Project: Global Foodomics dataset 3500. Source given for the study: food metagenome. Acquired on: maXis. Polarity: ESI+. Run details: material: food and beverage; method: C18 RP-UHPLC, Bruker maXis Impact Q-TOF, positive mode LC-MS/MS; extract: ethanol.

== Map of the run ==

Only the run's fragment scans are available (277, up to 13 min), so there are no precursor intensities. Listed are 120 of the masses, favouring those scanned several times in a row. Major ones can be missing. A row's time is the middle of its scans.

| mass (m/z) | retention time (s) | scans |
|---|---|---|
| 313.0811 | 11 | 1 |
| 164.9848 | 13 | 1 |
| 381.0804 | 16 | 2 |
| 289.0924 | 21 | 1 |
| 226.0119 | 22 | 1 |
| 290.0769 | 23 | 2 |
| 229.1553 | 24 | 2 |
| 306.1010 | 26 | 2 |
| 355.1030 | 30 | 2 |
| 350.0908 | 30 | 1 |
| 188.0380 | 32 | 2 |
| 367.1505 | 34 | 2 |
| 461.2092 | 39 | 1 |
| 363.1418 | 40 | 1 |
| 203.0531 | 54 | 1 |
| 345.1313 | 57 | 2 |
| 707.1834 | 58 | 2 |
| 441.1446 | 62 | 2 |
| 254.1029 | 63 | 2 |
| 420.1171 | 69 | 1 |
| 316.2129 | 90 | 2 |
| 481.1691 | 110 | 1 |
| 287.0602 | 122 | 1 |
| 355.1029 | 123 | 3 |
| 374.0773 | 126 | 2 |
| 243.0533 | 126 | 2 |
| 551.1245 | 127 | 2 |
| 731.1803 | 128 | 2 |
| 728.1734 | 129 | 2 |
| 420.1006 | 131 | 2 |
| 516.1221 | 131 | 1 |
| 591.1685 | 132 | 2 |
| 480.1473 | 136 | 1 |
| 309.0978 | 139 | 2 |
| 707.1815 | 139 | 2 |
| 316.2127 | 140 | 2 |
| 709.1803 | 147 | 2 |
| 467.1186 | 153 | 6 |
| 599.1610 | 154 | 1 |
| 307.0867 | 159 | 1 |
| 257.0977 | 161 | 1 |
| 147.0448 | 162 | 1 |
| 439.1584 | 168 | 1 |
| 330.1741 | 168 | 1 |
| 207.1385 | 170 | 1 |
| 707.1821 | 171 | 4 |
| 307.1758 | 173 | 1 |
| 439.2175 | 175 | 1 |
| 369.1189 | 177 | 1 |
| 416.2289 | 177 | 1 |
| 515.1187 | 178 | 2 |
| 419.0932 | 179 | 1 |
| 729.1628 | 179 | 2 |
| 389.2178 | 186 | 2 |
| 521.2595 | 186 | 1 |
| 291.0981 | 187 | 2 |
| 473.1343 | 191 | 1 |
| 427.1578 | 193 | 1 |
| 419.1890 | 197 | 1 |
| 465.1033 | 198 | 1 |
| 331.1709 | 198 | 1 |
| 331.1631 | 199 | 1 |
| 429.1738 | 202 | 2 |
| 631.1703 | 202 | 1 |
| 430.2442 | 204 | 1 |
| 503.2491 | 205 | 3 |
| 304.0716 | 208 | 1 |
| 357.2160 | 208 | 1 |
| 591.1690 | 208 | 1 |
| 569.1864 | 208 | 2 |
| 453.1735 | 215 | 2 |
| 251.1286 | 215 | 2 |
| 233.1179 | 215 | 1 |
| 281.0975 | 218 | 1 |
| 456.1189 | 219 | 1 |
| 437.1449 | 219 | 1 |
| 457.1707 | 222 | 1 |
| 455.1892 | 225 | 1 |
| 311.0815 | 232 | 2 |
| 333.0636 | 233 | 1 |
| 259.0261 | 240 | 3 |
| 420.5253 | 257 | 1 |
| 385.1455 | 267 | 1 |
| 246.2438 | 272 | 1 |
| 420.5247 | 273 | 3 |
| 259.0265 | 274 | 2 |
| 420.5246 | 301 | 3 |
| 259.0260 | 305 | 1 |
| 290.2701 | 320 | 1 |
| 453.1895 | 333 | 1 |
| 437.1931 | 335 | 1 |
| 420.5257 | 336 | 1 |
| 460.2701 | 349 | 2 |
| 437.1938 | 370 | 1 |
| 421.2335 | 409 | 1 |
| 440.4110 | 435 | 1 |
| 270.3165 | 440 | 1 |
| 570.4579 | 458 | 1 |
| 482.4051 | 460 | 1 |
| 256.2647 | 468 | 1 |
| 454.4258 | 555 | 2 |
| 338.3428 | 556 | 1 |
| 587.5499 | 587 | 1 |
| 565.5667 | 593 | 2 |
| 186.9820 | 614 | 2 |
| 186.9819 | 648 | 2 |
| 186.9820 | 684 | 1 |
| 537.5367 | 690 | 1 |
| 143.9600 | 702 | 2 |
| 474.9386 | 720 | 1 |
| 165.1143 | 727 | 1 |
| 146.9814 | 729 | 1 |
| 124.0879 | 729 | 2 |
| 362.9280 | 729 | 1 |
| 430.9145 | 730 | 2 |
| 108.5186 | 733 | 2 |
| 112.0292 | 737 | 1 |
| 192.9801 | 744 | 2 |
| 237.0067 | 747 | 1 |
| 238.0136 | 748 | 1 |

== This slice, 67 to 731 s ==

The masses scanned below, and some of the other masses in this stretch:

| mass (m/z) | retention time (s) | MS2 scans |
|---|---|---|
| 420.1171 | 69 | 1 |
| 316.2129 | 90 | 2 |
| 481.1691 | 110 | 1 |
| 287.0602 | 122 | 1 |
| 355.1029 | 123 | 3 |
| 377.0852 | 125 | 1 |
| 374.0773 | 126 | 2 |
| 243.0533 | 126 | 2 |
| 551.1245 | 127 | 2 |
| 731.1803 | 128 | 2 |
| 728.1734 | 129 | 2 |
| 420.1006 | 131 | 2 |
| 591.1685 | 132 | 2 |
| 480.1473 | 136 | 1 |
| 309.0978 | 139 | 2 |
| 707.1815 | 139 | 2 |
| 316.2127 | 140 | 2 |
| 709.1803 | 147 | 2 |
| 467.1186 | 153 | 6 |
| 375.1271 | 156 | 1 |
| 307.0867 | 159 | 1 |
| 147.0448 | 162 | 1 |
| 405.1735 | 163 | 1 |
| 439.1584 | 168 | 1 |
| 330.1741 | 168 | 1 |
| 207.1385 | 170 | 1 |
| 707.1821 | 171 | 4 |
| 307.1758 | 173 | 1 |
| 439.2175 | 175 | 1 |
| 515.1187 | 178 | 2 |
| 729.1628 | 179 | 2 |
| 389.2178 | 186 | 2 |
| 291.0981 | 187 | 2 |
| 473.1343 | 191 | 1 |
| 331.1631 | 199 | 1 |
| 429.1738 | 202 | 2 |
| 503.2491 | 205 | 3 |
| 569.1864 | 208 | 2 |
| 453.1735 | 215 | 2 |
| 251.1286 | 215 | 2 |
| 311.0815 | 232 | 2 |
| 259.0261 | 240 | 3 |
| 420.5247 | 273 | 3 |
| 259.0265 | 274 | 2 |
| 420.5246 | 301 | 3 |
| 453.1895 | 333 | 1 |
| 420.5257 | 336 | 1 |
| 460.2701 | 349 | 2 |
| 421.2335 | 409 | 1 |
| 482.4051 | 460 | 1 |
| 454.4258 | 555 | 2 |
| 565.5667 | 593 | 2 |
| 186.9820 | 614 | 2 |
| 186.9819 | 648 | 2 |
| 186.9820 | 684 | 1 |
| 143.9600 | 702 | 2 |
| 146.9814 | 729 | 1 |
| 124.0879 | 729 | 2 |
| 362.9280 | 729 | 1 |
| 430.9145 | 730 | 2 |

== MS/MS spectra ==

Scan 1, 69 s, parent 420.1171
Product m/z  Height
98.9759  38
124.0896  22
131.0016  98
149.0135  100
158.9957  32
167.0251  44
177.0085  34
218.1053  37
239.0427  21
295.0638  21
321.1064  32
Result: No confident formula. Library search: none.

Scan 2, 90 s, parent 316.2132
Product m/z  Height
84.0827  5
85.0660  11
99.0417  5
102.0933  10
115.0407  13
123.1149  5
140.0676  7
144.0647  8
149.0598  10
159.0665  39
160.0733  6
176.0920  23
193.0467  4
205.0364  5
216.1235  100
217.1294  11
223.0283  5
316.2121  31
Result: Tentatively COC(=O)CCC(=O)OCCN1C(C)(C)CC(O)CC1(C)C or a related isomer (C16H29NO5, [M+H]+). A better scan would help confirm this.
Chance of each structure for C16H29NO5 [M+H]+:
COC(=O)CCC(=O)OCCN1C(C)(C)CC(O)CC1(C)C: 32%
C=C(CC(=O)OC)OOCCN1C(C)(C)CC(O)CC1(C)C: 14%
none of these: 54%

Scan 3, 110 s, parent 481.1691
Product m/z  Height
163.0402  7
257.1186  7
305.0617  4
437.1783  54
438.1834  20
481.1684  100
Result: Composition C21H30NaO11+; not identified further. A better scan would help confirm this.

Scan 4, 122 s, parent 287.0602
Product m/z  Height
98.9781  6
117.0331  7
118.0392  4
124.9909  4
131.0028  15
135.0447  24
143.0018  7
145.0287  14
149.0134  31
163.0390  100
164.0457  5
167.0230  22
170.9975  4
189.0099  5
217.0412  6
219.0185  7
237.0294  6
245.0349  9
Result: Candidate ion formulas, none certain: C13H11N4O2S+ 0.61. If right, neutral C13H10N4O2S, [M+H]+. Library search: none.

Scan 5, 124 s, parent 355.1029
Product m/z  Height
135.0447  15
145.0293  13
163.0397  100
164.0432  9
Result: [M+H]+, C16H18O9, O=C(C=Cc1ccc(O)c(O)c1)OC1CC(O)(C(=O)O)CC(O)C1O, Chlorogenic Acid [level 2] Ambiguous: Cryptochlorogenic acid (O=C(C=Cc1ccc(O)c(O)c1)OC1C(O)CC(O)(C(=O)O)CC1O) fits too.

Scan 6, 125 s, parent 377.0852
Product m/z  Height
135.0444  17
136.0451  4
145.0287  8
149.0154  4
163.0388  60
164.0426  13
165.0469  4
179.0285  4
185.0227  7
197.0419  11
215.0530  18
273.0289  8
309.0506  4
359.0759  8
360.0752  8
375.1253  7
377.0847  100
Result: Appears at about the same time as scan 5, and together they fit one molecule, C16H18O9, as [M+H]+ there and [M+Na]+ here. So this ion is probably C16H18NaO9+.

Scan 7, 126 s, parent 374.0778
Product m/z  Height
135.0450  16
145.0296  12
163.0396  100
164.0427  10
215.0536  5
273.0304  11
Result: Candidate ion formulas, none certain: C15H15F3N3O3S+ 0.74. If right, neutral C15H14F3N3O3S, [M+H]+. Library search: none.

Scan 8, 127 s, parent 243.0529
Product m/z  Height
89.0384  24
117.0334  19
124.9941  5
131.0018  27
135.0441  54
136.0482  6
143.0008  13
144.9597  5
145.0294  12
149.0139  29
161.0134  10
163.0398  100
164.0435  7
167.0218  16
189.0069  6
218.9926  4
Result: Probably not a sample metabolite as such: calcium adduct ion, CaC7H13N3O4+.

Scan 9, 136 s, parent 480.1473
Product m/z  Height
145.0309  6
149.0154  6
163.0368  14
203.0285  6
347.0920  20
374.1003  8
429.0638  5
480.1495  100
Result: [M+Na]+ of C20H27NO11; probably amygdalin, N#CC(OC1OC(COC2OC(CO)C(O)C(O)C2O)C(O)C(O)C1O)c1ccccc1 or a near isomer. A better scan would help confirm this.
Chance of each structure for C20H27NO11 [M+Na]+:
amygdalin, N#CC(OC1OC(COC2OC(CO)C(O)C(O)C2O)C(O)C(O)C1O)c1ccccc1: 10%
none of these: 90%

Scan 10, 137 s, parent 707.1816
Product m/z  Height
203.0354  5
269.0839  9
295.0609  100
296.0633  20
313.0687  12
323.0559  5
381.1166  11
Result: Likely formula C32H34O18 ([M+H]+, ion C32H35O18+).
Chance of each structure for C32H34O18 [M+H]+:
O=C(OC1CC(O)(C(=O)O)CC(O)C1O)C1=Cc2cc(O)c(O)cc2C(c2ccc(O)c(O)c2)C1C(=O)OC1CC(O)(C(=O)O)CC(O)C1O: 50%
O=C(C=Cc1cc(O)c2c(c1)C(c1ccc(O)c(O)c1)C(C(=O)OC1CC(O)(C(=O)O)CC(O)C1O)O2)OC1CC(O)(C(=O)O)CC(O)C1O: 4%
O=C(C=Cc1ccc(O)c2c1C(C(=O)OC1CC(O)(C(=O)O)CC(O)C1O)C(c1ccc(O)c(O)c1)O2)OC1CC(O)(C(=O)O)CC(O)C1O: 4%
O=C(C=Cc1cc(O)c2c(c1)C(C(=O)OC1CC(O)(C(=O)O)CC(O)C1O)C(c1ccc(O)c(O)c1)O2)OC1CC(O)(C(=O)O)CC(O)C1O: 3%
none of these: 39%

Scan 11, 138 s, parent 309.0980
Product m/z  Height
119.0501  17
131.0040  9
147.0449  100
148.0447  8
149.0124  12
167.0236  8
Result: Neutral losses: C6H10O5 to 147.0449. Peaks explained: 147.0449 C9H7O2+, 119.0501 C8H7O+. Best ion formula, uncertain: C15H17O7+.

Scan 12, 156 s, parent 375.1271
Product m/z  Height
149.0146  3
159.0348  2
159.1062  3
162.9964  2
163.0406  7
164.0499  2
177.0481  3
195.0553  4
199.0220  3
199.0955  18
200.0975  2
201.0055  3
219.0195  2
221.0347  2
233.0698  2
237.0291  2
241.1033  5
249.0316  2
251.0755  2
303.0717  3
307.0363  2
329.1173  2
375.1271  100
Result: Neutral losses: C6H8O6 to 199.0955. Fragments: 199.0955 C8H16NaO4+, 199.0220 C6H8NaO6+, 163.0406 C9H7O3+. Likely formula C14H24O10 ([M+Na]+, ion C14H24NaO10+).

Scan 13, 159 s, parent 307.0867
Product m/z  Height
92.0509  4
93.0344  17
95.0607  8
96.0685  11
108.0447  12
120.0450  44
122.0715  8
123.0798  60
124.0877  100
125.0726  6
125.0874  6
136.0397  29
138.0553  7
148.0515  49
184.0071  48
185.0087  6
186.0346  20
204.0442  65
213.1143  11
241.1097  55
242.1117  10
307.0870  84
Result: Likely Cc1cc(C)nc(NS(=O)(=O)c2ccc(NC=O)cc2)n1 (C13H14N4O3S, [M+H]+). Likely class: Benzene and substituted derivatives.
Chance of each structure for C13H14N4O3S [M+H]+:
Cc1cc(C)nc(NS(=O)(=O)c2ccc(NC=O)cc2)n1: 73%
none of these: 27%

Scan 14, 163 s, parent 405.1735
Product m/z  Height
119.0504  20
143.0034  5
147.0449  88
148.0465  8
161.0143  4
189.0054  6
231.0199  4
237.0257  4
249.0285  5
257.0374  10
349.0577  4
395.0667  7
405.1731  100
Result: Best ion formula, uncertain: C16H30NaO10+.

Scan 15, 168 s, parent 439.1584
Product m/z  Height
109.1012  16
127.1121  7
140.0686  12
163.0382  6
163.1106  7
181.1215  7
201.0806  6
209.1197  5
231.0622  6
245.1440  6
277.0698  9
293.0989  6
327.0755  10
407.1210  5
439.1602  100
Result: Best ion formula, uncertain: C19H28NaO10+. This ion alone may not settle the call.

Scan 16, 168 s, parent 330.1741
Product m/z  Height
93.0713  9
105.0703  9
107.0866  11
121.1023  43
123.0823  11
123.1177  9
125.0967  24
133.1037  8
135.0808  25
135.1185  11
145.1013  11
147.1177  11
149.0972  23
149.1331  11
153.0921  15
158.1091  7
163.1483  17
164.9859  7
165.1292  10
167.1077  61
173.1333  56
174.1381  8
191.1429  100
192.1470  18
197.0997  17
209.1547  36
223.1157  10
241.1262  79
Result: Composition C16H28NO4S+; not identified further.

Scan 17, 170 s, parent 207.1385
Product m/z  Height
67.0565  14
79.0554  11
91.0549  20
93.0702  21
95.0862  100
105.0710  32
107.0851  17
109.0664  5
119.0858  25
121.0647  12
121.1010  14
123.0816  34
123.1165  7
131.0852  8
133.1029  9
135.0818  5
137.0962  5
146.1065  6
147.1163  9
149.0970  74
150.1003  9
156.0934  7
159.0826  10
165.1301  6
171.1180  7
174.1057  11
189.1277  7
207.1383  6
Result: Assigned product ions: 149.0970 C10H13O+, 123.0816 C8H11O+, 119.0858 C9H11+, 105.0710 C8H9+, 95.0862 C7H11+, 93.0702 C7H9+. Likely formula C13H18O2 ([M+H]+, ion C13H19O2+).
Chance of each structure for C13H18O2 [M+H]+:
4-Oxo-b-ionone, CC(=O)C=CC1=C(C)C(=O)CCC1(C)C: 6%
3,5,5-trimethyl-4-[(E)-3-oxobut-1-enyl]cyclohex-3-en-1-one, CC(=O)C=CC1=C(C)CC(=O)CC1(C)C: 4%
none of these: 90%

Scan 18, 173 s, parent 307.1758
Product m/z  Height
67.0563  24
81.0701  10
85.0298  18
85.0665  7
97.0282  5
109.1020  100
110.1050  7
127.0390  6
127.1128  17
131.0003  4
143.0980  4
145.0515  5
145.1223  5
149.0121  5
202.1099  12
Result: Neutral losses: C6H12O6 to 127.1128. Composition C14H27O7+; not identified further. A better scan would help confirm this.

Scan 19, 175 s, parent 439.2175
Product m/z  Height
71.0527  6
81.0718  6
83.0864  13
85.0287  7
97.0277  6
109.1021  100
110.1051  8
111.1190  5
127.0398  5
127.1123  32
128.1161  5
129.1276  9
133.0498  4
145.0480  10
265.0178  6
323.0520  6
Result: Assigned ions: 127.1123 C8H15O+, 109.1021 C8H13+. Likely formula C19H34O11 ([M+H]+, ion C19H35O11+). Likely class: Fatty Acyls.

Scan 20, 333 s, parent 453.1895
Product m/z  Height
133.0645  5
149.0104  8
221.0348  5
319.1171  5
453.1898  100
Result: Composition C24H30NaO7+; not identified further. This ion alone may not settle the call.

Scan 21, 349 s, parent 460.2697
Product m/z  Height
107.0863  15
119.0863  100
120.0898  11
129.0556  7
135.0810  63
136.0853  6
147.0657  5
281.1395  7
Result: Low-mass fragments fit 135.0810 C9H11O+, 129.0556 C6H9O3+, 119.0863 C9H11+, 107.0863 C8H11+. No confident formula. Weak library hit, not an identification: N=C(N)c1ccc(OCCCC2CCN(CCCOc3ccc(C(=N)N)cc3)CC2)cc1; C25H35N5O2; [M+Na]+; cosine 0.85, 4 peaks.

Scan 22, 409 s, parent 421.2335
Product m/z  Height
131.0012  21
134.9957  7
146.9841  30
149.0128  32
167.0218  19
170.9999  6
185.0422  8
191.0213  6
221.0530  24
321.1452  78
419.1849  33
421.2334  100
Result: Likely formula C18H39O7P ([M+Na]+, ion C18H39NaO7P+). A better scan would help confirm this.
Chance of each structure for C18H39O7P [M+Na]+:
Tri(butoxyethyl)phosphate, CCCCOCCOP(=O)(OCCOCCCC)OCCOCCCC: 16%
none of these: 84%

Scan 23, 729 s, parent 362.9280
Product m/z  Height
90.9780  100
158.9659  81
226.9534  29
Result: Likely salt cluster ion.

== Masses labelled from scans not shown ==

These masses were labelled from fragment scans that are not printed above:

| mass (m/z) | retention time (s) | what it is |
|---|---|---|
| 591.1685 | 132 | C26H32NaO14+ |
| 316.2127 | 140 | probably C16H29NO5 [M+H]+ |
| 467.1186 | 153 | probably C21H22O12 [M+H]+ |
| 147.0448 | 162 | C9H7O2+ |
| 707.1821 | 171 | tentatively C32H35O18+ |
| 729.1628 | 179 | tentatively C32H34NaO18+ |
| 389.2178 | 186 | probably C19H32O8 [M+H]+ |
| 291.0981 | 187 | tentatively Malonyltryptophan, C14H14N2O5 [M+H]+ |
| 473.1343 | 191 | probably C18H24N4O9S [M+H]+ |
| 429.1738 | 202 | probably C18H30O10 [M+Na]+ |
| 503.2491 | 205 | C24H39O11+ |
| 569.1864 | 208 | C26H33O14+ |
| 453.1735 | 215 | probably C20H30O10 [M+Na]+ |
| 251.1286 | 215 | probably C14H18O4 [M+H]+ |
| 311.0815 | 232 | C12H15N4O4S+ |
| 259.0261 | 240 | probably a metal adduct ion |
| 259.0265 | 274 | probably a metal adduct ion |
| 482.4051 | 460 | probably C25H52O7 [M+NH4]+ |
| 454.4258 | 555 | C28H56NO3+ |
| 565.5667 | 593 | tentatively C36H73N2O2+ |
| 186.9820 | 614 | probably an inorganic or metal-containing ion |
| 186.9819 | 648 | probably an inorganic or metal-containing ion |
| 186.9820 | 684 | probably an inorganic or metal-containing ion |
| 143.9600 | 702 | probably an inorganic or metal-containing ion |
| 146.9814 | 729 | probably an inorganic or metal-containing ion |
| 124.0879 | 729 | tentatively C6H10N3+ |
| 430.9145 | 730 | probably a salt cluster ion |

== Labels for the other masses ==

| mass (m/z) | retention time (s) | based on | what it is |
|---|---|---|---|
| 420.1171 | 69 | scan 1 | unknown |
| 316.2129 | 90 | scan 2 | tentatively COC(=O)CCC(=O)OCCN1C(C)(C)CC(O)CC1(C)C or an isomer, C16H29NO5 [M+H]+, usually a lab contaminant |
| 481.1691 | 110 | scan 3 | probably C21H30NaO11+ |
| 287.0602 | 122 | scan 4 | unknown |
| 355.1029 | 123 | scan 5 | putatively Chlorogenic Acid or an isomer, C16H18O9 [M+H]+ |
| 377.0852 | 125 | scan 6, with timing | probably [M+Na]+ of the molecule that gives 355.1029 (putatively Chlorogenic Acid or an isomer) |
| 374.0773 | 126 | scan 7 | unknown |
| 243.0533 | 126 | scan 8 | probably a calcium adduct ion |
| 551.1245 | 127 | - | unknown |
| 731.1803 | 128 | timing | probably [2M+Na]+ of the molecule that gives 355.1029 (putatively Chlorogenic Acid or an isomer) |
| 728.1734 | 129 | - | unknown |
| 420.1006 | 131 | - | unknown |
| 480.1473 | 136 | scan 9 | likely amygdalin or an isomer, C20H27NO11 [M+Na]+ |
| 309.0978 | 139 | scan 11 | tentatively C15H17O7+ |
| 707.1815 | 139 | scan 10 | probably C32H34O18 [M+H]+ |
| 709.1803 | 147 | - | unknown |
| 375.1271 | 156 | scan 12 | probably C14H24O10 [M+Na]+ |
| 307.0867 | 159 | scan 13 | likely Cc1cc(C)nc(NS(=O)(=O)c2ccc(NC=O)cc2)n1, C13H14N4O3S [M+H]+ |
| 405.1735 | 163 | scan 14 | tentatively C16H30NaO10+ |
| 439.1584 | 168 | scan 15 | tentatively C19H28NaO10+ |
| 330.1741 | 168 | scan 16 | C16H28NO4S+ |
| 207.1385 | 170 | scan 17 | probably C13H18O2 [M+H]+ |
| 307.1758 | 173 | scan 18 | probably C14H27O7+ |
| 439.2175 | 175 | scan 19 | probably C19H34O11 [M+H]+ |
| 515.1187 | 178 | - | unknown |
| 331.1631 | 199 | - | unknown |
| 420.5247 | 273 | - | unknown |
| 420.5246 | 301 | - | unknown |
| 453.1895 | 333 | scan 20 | probably C24H30NaO7+ |
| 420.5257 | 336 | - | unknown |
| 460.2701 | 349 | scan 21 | unknown |
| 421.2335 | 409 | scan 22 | probably C18H39O7P [M+Na]+ |
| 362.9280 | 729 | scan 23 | probably a salt cluster ion |

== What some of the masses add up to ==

- At 123 s, 3 masses probably come from one molecule, putatively Chlorogenic Acid or an isomer (C16H18O9): 355.1029 [M+H]+, 377.0852 [M+Na]+ and 731.1803 [2M+Na]+.